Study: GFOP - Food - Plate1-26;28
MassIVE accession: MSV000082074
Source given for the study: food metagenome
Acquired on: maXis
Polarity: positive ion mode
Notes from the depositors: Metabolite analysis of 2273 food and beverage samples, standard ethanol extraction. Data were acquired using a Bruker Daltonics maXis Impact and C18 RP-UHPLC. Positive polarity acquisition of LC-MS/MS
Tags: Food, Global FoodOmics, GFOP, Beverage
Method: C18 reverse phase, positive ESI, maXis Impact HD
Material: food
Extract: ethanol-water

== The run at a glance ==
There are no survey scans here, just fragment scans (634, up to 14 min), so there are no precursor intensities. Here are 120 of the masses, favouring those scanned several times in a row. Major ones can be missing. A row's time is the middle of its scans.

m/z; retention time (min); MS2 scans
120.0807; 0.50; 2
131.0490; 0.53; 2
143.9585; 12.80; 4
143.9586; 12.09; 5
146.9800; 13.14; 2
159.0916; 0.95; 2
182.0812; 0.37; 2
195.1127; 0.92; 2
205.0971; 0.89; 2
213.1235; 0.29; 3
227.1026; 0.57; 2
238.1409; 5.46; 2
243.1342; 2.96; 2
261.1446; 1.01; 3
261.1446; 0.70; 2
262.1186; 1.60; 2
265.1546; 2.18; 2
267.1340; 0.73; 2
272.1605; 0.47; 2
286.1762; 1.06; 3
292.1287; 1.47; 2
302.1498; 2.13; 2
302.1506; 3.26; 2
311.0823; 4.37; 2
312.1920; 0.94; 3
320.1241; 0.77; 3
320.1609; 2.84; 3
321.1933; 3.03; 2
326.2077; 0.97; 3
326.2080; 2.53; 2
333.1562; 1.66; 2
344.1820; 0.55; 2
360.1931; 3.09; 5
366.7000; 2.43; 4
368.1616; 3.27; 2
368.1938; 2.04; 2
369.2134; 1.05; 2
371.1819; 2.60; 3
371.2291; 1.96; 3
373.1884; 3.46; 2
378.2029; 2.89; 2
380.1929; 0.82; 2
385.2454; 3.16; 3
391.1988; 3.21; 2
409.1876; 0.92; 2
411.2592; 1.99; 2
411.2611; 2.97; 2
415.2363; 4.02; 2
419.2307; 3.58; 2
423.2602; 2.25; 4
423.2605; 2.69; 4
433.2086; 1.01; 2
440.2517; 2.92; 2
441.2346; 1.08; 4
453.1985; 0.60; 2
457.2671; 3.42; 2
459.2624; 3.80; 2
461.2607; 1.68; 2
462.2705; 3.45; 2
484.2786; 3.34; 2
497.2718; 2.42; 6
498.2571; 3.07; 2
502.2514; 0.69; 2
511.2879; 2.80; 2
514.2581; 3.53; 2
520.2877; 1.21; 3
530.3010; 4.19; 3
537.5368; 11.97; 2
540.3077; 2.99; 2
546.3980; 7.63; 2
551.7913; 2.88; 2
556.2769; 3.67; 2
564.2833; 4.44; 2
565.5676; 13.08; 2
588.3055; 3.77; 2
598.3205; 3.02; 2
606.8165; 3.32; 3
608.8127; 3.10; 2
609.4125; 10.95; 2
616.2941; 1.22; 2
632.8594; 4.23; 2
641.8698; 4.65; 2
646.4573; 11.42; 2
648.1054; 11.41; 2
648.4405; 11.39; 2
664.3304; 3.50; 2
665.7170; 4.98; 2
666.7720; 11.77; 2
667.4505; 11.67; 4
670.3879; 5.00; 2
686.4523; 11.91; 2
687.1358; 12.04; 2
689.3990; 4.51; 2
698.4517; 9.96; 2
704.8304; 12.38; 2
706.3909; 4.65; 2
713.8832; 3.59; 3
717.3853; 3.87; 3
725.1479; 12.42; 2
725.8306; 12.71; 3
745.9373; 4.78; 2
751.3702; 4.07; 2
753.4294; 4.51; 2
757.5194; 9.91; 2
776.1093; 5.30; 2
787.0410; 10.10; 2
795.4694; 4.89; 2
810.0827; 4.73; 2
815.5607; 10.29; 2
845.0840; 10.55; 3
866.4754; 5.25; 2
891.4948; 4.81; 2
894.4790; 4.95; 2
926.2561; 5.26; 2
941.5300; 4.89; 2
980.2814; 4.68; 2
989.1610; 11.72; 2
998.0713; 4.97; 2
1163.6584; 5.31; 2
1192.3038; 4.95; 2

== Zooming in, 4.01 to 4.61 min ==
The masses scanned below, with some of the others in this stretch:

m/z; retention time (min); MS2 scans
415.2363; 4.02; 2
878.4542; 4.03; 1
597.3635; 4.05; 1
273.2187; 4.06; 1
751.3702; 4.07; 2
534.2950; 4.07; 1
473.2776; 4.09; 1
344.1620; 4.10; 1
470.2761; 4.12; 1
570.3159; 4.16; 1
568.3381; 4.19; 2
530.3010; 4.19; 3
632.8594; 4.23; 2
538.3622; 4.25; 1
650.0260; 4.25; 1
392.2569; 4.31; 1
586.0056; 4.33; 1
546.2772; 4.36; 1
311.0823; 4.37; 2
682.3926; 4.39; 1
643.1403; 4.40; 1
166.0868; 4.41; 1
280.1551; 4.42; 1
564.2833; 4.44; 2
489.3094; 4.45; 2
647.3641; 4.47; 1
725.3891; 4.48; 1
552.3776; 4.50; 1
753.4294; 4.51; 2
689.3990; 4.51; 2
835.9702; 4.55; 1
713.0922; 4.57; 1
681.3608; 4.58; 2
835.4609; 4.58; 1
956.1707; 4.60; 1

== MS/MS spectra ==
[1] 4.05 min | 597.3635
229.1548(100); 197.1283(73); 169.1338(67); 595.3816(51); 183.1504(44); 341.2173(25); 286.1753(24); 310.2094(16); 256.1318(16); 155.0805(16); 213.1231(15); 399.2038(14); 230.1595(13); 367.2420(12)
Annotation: Ion formula probably C28H49N6O8+. This scan alone may not settle the call.
Assigned peaks:
- 399.2038: C20H31O8+
- 229.1548: C11H21N2O3+
- 213.1231: C10H17N2O3+
- 197.1283: C10H17N2O2+
- 183.1504: C10H19N2O+
- 169.1338: C9H17N2O+
- 155.0805: C7H11N2O2+

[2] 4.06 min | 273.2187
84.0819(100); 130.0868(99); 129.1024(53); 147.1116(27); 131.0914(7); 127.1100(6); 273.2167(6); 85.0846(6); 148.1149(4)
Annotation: Neutral formula C14H28N2O3 ([M+H]+); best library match Lys-C8:0, SMILES CCCCCCCC(=O)NC(CCCCN)C(=O)O.
Assigned peaks:
- 273.2167: precursor
- 147.1116: C6H15N2O2+ (*NC(CCCCN)C(=O)O)
- 130.0868: C6H12NO2+ (*C(CCCCN)C(=O)O)
- 129.1024: C6H13N2O+
- 127.1100: C8H15O+ (*C(=O)CCCCCCC)
- 84.0819: C5H10N+

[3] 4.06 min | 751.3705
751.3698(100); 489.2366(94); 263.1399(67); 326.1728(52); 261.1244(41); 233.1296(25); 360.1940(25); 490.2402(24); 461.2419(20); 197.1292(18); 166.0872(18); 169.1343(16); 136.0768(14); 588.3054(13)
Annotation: [M+H]+ of C38H50N6O10; probably CC(C)C(NC(=O)C1CCCN1C(=O)C(N)Cc1ccc(O)cc1)C(=O)NC(CCC(=O)O)C(=O)N1CCCC1C(=O)NC(Cc1ccccc1)C(=O)O or a near isomer.
Assigned peaks:
- 751.3698: precursor
- 197.1292: C10H17N2O2+
- 169.1343: C9H17N2O+
- 166.0872: C9H12NO2+
- 136.0768: C8H10NO+

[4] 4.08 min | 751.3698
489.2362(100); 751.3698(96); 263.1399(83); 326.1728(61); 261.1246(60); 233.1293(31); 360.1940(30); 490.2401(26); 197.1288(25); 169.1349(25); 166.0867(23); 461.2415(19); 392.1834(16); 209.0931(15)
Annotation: [M+H]+ of C38H50N6O10; probably CC(C)C(NC(=O)C1CCCN1C(=O)C(N)Cc1ccc(O)cc1)C(=O)NC(CCC(=O)O)C(=O)N1CCCC1C(=O)NC(Cc1ccccc1)C(=O)O or a near isomer. Class: Carboxylic acids and derivatives.
Assigned peaks:
- 751.3698: precursor
- 233.1293: C13H17N2O2+
- 209.0931: C10H13N2O3+
- 197.1288: C10H17N2O2+
- 169.1349: C9H17N2O+
- 166.0867: C9H12NO2+

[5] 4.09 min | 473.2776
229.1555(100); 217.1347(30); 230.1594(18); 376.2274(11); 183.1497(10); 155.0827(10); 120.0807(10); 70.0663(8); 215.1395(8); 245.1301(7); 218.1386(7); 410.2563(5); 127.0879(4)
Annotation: Likely formula C25H36N4O5 ([M+H]+, ion C25H37N4O5+).
Assigned peaks:
- 229.1555: C11H21N2O3+
- 217.1347: C13H17N2O+
- 215.1395: C10H19N2O3+
- 183.1497: C10H19N2O+
- 155.0827: C7H11N2O2+
- 127.0879: C6H11N2O+
- 120.0807: C8H10N+
- 70.0663: C4H8N+
Possible structures for C25H36N4O5 [M+H]+ (probability):
- CCC(C)C(NC(=O)C1CCCN1C(=O)C(Cc1ccccc1)NC(=O)C1CCCN1)C(=O)O (in silico): 19%
- CC(C)CC(NC(=O)C1CCCN1C(=O)C(Cc1ccccc1)NC(=O)C1CCCN1)C(=O)O (in silico): 3%
- other: 78%

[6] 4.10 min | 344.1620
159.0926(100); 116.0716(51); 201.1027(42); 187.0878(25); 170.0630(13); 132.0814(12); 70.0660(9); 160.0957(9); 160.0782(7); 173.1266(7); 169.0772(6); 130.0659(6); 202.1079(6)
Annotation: Likely formula C18H21N3O4 ([M+H]+, ion C18H22N3O4+). Class: Carboxylic acids and derivatives.
Assigned peaks:
- 201.1027: C12H13N2O+
- 187.0878: C11H11N2O+
- 173.1266: C8H17N2O2+
- 169.0772: C11H9N2+
- 159.0926: C10H11N2+
- 132.0814: C9H10N+
- 130.0659: C9H8N+
- 116.0716: C5H10NO2+
- 70.0660: C4H8N+
Possible structures for C18H21N3O4 [M+H]+ (probability):
- CC(=O)NC(Cc1c[nH]c2ccccc12)C(=O)N1CCC(C(=O)O)C1: 14%
- CC(=O)NC(Cc1c[nH]c2ccccc12)C(=O)N1CCCC1C(=O)O (in silico): 4%
- other: 82%

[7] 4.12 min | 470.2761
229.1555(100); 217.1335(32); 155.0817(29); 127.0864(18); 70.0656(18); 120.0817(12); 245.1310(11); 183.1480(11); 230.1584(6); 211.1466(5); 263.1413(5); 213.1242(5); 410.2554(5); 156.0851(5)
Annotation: Ion formula probably C24H40NO8+. Another ion of the same compound would help confirm this. Some main peaks are unassigned, so the spectrum may be mixed.

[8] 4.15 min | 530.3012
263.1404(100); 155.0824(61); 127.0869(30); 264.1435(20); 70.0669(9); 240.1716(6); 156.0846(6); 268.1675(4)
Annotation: Composition C27H40N5O6+; not identified further. Class: Polypeptides. This scan alone may not settle the call.
Assigned peaks:
- 155.0824: C7H11N2O2+
- 127.0869: C6H11N2O+
- 70.0669: C4H8N+

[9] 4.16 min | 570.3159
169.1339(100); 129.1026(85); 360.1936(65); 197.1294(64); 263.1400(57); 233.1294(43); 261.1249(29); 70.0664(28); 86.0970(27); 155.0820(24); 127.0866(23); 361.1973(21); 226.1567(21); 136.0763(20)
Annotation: Low-mass fragments fit 86.0970 C5H12N+, 70.0664 C4H8N+. Often a marker: 86.0970 (leucine or isoleucine immonium), 70.0664 (proline immonium); isomers are possible.

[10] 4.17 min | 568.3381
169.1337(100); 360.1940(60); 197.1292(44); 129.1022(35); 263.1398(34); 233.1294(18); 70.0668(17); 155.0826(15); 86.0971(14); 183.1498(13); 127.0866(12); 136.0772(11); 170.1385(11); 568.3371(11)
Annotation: Low-mass fragments fit 86.0971 C5H12N+, 70.0668 C4H8N+. Often a marker: 70.0668 (proline immonium); isomers are possible.

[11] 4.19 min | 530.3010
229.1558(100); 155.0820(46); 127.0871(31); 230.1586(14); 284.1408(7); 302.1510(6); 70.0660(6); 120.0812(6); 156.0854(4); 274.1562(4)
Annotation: Likely formula C27H39N5O6 ([M+H]+, ion C27H40N5O6+). Class: Polypeptides.
Assigned peaks:
- 302.1510: C16H20N3O3+
- 155.0820: C7H11N2O2+
- 127.0871: C6H11N2O+
- 120.0812: C8H10N+
- 70.0660: C4H8N+
Possible structures for C27H39N5O6 [M+H]+ (probability):
- CCC(C)C(NC(=O)C1CCCN1C(=O)C(Cc1ccccc1)NC(=O)C1CCCN1C(=O)CN)C(=O)O: 49%
- CC(C)CC(NC(=O)C1CCCN1C(=O)C(Cc1ccccc1)NC(=O)C1CCCN1C(=O)CN)C(=O)O: 21%
- other: 30%

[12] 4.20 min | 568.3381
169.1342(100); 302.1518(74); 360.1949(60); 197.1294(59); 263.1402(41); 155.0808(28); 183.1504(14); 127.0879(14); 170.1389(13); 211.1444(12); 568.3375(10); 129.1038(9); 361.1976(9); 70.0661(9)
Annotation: Low-mass fragments fit 129.1038 C6H13N2O+, 70.0661 C4H8N+.

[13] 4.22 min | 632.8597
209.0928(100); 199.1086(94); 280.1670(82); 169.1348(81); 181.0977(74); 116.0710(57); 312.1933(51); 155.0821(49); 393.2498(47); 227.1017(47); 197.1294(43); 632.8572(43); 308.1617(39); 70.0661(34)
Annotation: Low-mass fragments fit 116.0710 C5H10NO2+, 70.0661 C4H8N+. Often a marker: 70.0661 (proline immonium); isomers are possible.

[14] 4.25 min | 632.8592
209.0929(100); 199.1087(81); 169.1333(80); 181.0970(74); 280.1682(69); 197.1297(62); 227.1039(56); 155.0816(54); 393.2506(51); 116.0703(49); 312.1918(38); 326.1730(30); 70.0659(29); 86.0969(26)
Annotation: Low-mass fragments fit 116.0703 C5H10NO2+, 86.0969 C5H12N+, 70.0659 C4H8N+. Often a marker: 86.0969 (leucine or isoleucine immonium), 70.0659 (proline immonium); isomers are possible.

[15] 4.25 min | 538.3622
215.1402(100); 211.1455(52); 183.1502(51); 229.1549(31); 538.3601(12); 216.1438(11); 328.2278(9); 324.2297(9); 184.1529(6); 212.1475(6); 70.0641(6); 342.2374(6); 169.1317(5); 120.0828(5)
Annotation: Likely formula C27H47N5O6 ([M+H]+, ion C27H48N5O6+). Class: Polypeptides.
Assigned peaks:
- 538.3601: precursor
- 328.2278: C21H30NO2+
- 324.2297: C17H30N3O3+
- 229.1549: C11H21N2O3+
- 215.1402: C10H19N2O3+
- 183.1502: C10H19N2O+
- 70.0641: C4H8N+

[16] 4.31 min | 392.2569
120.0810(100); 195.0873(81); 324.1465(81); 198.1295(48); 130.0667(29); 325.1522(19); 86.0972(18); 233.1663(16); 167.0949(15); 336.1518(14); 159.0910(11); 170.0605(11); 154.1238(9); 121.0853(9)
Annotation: [M+H]+ of C21H33N3O4; a weak lead is Phe-Leu-Ile, CCC(C)C(NC(=O)C(CC(C)C)NC(=O)C(N)Cc1ccccc1)C(=O)O or something close to it. Class: Polypeptides. This scan alone may not settle the call.
Assigned peaks:
- 233.1663: C14H21N2O+
- 198.1295: C14H16N+
- 170.0605: C11H8NO+
- 159.0910: C10H11N2+
- 154.1238: C9H16NO+
- 130.0667: C9H8N+
- 120.0810: C8H10N+
- 86.0972: C5H12N+

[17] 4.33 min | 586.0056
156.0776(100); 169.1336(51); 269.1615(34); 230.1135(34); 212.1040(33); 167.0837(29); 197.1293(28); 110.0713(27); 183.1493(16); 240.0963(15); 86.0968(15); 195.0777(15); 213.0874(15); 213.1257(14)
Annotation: Low-mass fragments fit 86.0968 C5H12N+. Often a marker: 86.0968 (leucine or isoleucine immonium); isomers are possible.

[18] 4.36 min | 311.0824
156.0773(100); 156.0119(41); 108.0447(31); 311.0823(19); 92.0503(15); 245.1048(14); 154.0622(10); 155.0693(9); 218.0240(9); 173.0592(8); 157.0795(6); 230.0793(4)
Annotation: Likely Sulfadimethoxine, COc1cc(NS(=O)(=O)c2ccc(N)cc2)nc(OC)n1 (C12H14N4O4S, [M+H]+).
Assigned peaks:
- 311.0823: precursor
- 245.1048: C12H13N4O2+
- 218.0240: C6H8N3O4S+ (*S(=O)(=O)Nc1cc(OC)nc(OC)n1)
- 156.0773: C6H10N3O2+ (*Nc1cc(OC)nc(OC)n1)
- 156.0119: C6H6NO2S+ (*S(=O)(=O)c1ccc(N)cc1)
- 155.0693: C8H11O3+
- 108.0447: C6H6NO+
- 92.0503: C6H6N+ (*c1ccc(N)cc1)
Possible structures for C12H14N4O4S [M+H]+ (probability):
- Sulfadimethoxine, COc1cc(NS(=O)(=O)c2ccc(N)cc2)nc(OC)n1: 79%
- sulphamoprine, COc1cc(OC)nc(NS(=O)(=O)c2ccc(N)cc2)n1: 9%
- Sulfadoxine, COc1ncnc(NS(=O)(=O)c2ccc(N)cc2)c1OC: 5%
- other: 7%

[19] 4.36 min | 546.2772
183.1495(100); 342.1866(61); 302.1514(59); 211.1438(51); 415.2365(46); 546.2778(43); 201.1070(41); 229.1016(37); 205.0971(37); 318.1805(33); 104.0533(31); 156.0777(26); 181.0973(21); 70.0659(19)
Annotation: Likely formula C27H39N5O5S ([M+H]+, ion C27H40N5O5S+). This scan alone may not settle the call.
Assigned peaks:
- 546.2778: precursor
- 211.1438: C11H19N2O2+
- 205.0971: C11H13N2O2+
- 201.1070: C9H17N2OS+
- 183.1495: C10H19N2O+
- 181.0973: C9H13N2O2+
- 156.0777: C6H10N3O2+
- 104.0533: C4H10NS+
- 70.0659: C4H8N+
Possible structures for C27H39N5O5S [M+H]+ (probability):
- CSCCC(N)C(=O)N1CCCC1C(=O)NC(CC(C)C)C(=O)NC(Cc1c[nH]c2ccccc12)C(=O)O (in silico): 6%
- CCC(C)C(NC(=O)C1CCCN1C(=O)C(N)CCSC)C(=O)NC(Cc1c[nH]c2ccccc12)C(=O)O (in silico): 4%
- other: 90%

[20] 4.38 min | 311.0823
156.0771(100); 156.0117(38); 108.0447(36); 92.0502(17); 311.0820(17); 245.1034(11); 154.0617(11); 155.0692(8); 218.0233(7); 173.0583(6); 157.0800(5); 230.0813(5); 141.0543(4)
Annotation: Likely Sulfadimethoxine, COc1cc(NS(=O)(=O)c2ccc(N)cc2)nc(OC)n1 (C12H14N4O4S, [M+H]+). Class: Benzene and substituted derivatives.
Assigned peaks:
- 311.0820: precursor
- 245.1034: C12H13N4O2+
- 218.0233: C6H8N3O4S+ (*S(=O)(=O)Nc1cc(OC)nc(OC)n1)
- 156.0771: C6H10N3O2+ (*Nc1cc(OC)nc(OC)n1)
- 156.0117: C6H6NO2S+ (*S(=O)(=O)c1ccc(N)cc1)
- 155.0692: C8H11O3+
- 154.0617: C6H8N3O2+ (*Nc1cc(OC)nc(OC)n1)
- 141.0543: C7H9O3+
- 108.0447: C6H6NO+
- 92.0502: C6H6N+ (*c1ccc(N)cc1)
Possible structures for C12H14N4O4S [M+H]+ (probability):
- Sulfadimethoxine, COc1cc(NS(=O)(=O)c2ccc(N)cc2)nc(OC)n1: 79%
- sulphamoprine, COc1cc(OC)nc(NS(=O)(=O)c2ccc(N)cc2)n1: 9%
- Sulfadoxine, COc1ncnc(NS(=O)(=O)c2ccc(N)cc2)c1OC: 5%
- other: 7%

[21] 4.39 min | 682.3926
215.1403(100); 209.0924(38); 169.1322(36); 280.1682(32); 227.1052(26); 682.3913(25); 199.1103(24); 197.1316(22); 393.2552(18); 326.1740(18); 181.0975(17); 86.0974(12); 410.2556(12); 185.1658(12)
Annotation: Low-mass fragments fit 86.0974 C5H12N+.

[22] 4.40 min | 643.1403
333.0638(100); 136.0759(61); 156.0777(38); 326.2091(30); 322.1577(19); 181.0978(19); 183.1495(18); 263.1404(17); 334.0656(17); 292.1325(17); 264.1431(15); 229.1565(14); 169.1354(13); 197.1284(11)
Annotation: Comes out with scan 18, and the two masses fit one molecule, C12H14N4O4S, as [M+H]+ there and [2M+Na]+ here. The ion is then C24H28N8NaO8S2+.
Assigned peaks:
- 183.1495: C10H19N2O+
- 169.1354: C9H17N2O+
- 136.0759: C8H10NO+

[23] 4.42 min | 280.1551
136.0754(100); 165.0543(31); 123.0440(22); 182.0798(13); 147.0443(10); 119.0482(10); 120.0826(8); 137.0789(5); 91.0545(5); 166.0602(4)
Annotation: [M+H]+ of C15H21NO4; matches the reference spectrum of CCCCCC(=O)NC(Cc1ccc(O)cc1)C(=O)O.
Assigned peaks:
- 182.0798: C9H12NO3+
- 165.0543: C9H9O3+ (*C(Cc1ccc(O)cc1)C(=O)O)
- 147.0443: C9H7O2+
- 136.0754: C8H10NO+ tyrosine immonium
- 123.0440: C7H7O2+
- 120.0826: C8H10N+ phenylalanine immonium
- 119.0482: C8H7O+
- 91.0545: C7H7+ benzyl/tropylium

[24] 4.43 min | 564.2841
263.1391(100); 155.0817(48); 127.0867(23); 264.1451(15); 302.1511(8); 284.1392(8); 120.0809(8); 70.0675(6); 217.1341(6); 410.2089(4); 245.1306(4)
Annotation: Likely formula C30H37N5O6 ([M+H]+, ion C30H38N5O6+).
Assigned peaks:
- 284.1392: C16H18N3O2+
- 263.1391: C14H19N2O3+
- 217.1341: C13H17N2O+
- 155.0817: C7H11N2O2+
- 127.0867: C6H11N2O+
- 120.0809: C8H10N+
Possible structures for C30H37N5O6 [M+H]+ (probability):
- NCC(=O)N1CCCC1C(=O)NC(Cc1ccccc1)C(=O)N1CCCC1C(=O)NC(Cc1ccccc1)C(=O)O (in silico): 22%
- other: 78%

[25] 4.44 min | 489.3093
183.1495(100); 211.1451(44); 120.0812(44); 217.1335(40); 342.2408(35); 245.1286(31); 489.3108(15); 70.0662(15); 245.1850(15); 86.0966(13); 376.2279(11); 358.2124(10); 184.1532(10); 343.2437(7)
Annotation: Likely formula C26H40N4O5 ([M+H]+, ion C26H41N4O5+). Class: Polypeptides.
Assigned peaks:
- 489.3108: precursor
- 376.2279: C25H30NO2+
- 245.1850: C12H25N2O3+
- 245.1286: C14H17N2O2+
- 217.1335: C13H17N2O+
- 211.1451: C11H19N2O2+
- 183.1495: C10H19N2O+
- 120.0812: C8H10N+
- 86.0966: C5H12N+
- 70.0662: C4H8N+

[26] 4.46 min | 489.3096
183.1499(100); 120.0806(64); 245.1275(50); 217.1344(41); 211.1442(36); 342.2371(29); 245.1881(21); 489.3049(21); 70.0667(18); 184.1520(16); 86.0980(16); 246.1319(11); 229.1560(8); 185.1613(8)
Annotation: Likely formula C26H40N4O5 ([M+H]+, ion C26H41N4O5+).
Assigned peaks:
- 489.3049: precursor
- 342.2371: C17H32N3O4+
- 245.1275: C14H17N2O2+
- 217.1344: C13H17N2O+
- 211.1442: C11H19N2O2+
- 183.1499: C10H19N2O+
- 120.0806: C8H10N+
- 86.0980: C5H12N+
- 70.0667: C4H8N+
Possible structures for C26H40N4O5 [M+H]+ (probability):
- CCC(C)C(NC(=O)C(NC(=O)C1CCCN1C(=O)C(N)Cc1ccccc1)C(C)CC)C(=O)O (in silico): 8%
- CCC(C)C(NC(=O)C1CCCN1C(=O)C(N)Cc1ccccc1)C(=O)NC(CC(C)C)C(=O)O (in silico): 4%
- CCC(C)C(NC(=O)C(CC(C)C)NC(=O)C1CCCN1C(=O)C(N)Cc1ccccc1)C(=O)O (in silico): 3%
- other: 85%

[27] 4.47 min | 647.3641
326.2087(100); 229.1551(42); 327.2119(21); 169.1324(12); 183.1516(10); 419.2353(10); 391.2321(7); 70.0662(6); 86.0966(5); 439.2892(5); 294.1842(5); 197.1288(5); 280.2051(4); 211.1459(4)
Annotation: Low-mass fragments fit 86.0966 C5H12N+, 70.0662 C4H8N+.

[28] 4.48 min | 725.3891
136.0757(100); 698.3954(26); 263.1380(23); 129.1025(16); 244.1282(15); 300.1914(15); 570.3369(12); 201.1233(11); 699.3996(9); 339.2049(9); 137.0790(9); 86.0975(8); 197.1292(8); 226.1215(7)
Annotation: Likely formula C37H52N6O9 ([M+H]+, ion C37H53N6O9+). This scan alone may not settle the call.
Assigned peaks:
- 300.1914: C14H26N3O4+
- 263.1380: C14H19N2O3+
- 244.1282: C10H18N3O4+
- 226.1215: C15H16NO+
- 201.1233: C9H17N2O3+
- 197.1292: C10H17N2O2+
- 136.0757: C8H10NO+
- 129.1025: C6H13N2O+
- 86.0975: C5H12N+

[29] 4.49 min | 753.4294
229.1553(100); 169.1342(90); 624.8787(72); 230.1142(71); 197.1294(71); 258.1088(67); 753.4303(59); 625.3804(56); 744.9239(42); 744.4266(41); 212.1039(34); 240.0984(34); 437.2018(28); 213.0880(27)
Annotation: Unassigned.

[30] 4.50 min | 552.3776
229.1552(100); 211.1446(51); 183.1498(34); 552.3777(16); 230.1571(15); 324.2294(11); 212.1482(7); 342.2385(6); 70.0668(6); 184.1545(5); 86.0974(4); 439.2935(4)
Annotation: Likely formula C28H49N5O6 ([M+H]+, ion C28H50N5O6+).
Assigned peaks:
- 552.3777: precursor
- 324.2294: C17H30N3O3+
- 229.1552: C11H21N2O3+
- 211.1446: C11H19N2O2+
- 183.1498: C10H19N2O+
- 86.0974: C5H12N+
- 70.0668: C4H8N+
Possible structures for C28H49N5O6 [M+H]+ (probability):
- CC(C)CC(N)C(=O)N1CCCC1C(=O)NC(CC(C)C)C(=O)N1CCCC1C(=O)NC(CC(C)C)C(=O)O: 33%
- CCC(C)C(N)C(=O)N1CCCC1C(=O)NC(C(=O)N1CCCC1C(=O)NC(C(=O)O)C(C)CC)C(C)CC (in silico): 10%
- other: 57%

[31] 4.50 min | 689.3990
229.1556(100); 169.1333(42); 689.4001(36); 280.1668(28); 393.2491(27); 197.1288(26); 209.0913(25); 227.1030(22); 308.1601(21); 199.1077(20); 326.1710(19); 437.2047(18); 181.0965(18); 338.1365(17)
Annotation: No confident match or formula.

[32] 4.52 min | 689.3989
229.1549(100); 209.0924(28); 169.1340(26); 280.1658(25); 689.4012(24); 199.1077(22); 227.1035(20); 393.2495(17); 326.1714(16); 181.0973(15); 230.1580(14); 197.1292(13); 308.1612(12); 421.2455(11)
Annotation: Unknown.

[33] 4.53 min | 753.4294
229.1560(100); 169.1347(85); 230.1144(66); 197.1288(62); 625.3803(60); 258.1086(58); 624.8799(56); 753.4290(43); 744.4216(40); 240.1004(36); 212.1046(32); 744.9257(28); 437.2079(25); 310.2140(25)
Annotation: Unassigned.

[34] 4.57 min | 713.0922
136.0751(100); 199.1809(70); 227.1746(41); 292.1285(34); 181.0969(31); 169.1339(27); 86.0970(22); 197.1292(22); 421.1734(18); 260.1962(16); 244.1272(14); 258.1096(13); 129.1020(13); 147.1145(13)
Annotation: Low-mass fragments fit 86.0970 C5H12N+. Often a marker: 86.0970 (leucine or isoleucine immonium); isomers are possible.

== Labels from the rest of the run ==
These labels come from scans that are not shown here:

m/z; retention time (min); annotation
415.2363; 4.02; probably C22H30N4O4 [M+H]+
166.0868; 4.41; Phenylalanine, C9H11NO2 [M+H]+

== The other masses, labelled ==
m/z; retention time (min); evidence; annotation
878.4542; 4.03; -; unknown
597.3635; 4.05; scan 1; tentatively C28H49N6O8+
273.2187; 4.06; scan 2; putatively Lys-C8:0, C14H28N2O3 [M+H]+
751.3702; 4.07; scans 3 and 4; likely CC(C)C(NC(=O)C1CCCN1C(=O)C(N)Cc1ccc(O)cc1)C(=O)NC(CCC(=O)O)C(=O)N1CCCC1C(=O)NC(Cc1ccccc1)C(=O)O or an isomer, C38H50N6O10 [M+H]+
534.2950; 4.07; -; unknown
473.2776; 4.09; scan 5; probably C25H36N4O5 [M+H]+
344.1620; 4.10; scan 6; probably C18H21N3O4 [M+H]+
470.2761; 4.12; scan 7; tentatively C24H40NO8+ (the spectrum may be mixed)
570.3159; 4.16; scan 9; unknown
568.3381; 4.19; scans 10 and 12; unknown
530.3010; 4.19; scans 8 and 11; probably C27H39N5O6 [M+H]+
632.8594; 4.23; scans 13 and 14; unknown
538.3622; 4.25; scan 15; probably C27H47N5O6 [M+H]+
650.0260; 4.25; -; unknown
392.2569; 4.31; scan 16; tentatively Phe-Leu-Ile or an isomer, C21H33N3O4 [M+H]+
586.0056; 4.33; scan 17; unknown
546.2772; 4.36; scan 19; probably C27H39N5O5S [M+H]+
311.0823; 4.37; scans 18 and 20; likely Sulfadimethoxine, C12H14N4O4S [M+H]+, often an added standard
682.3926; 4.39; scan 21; unknown
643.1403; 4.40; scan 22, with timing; probably [2M+Na]+ of the molecule that gives 311.0823 (likely Sulfadimethoxine), often an added standard
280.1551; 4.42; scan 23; putatively CCCCCC(=O)NC(Cc1ccc(O)cc1)C(=O)O, C15H21NO4 [M+H]+
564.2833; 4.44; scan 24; probably C30H37N5O6 [M+H]+
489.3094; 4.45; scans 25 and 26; probably C26H40N4O5 [M+H]+
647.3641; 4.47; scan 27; unknown
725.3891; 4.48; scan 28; probably C37H52N6O9 [M+H]+
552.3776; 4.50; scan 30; probably C28H49N5O6 [M+H]+
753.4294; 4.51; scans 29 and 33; unknown
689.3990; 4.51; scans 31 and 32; unknown
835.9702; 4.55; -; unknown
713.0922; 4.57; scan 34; unknown
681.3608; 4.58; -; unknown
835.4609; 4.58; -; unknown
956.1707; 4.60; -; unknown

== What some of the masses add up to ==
- At 4.37 min, 2 masses probably come from one molecule, likely Sulfadimethoxine (C12H14N4O4S), often an added standard: 311.0823 [M+H]+ and 643.1403 [2M+Na]+.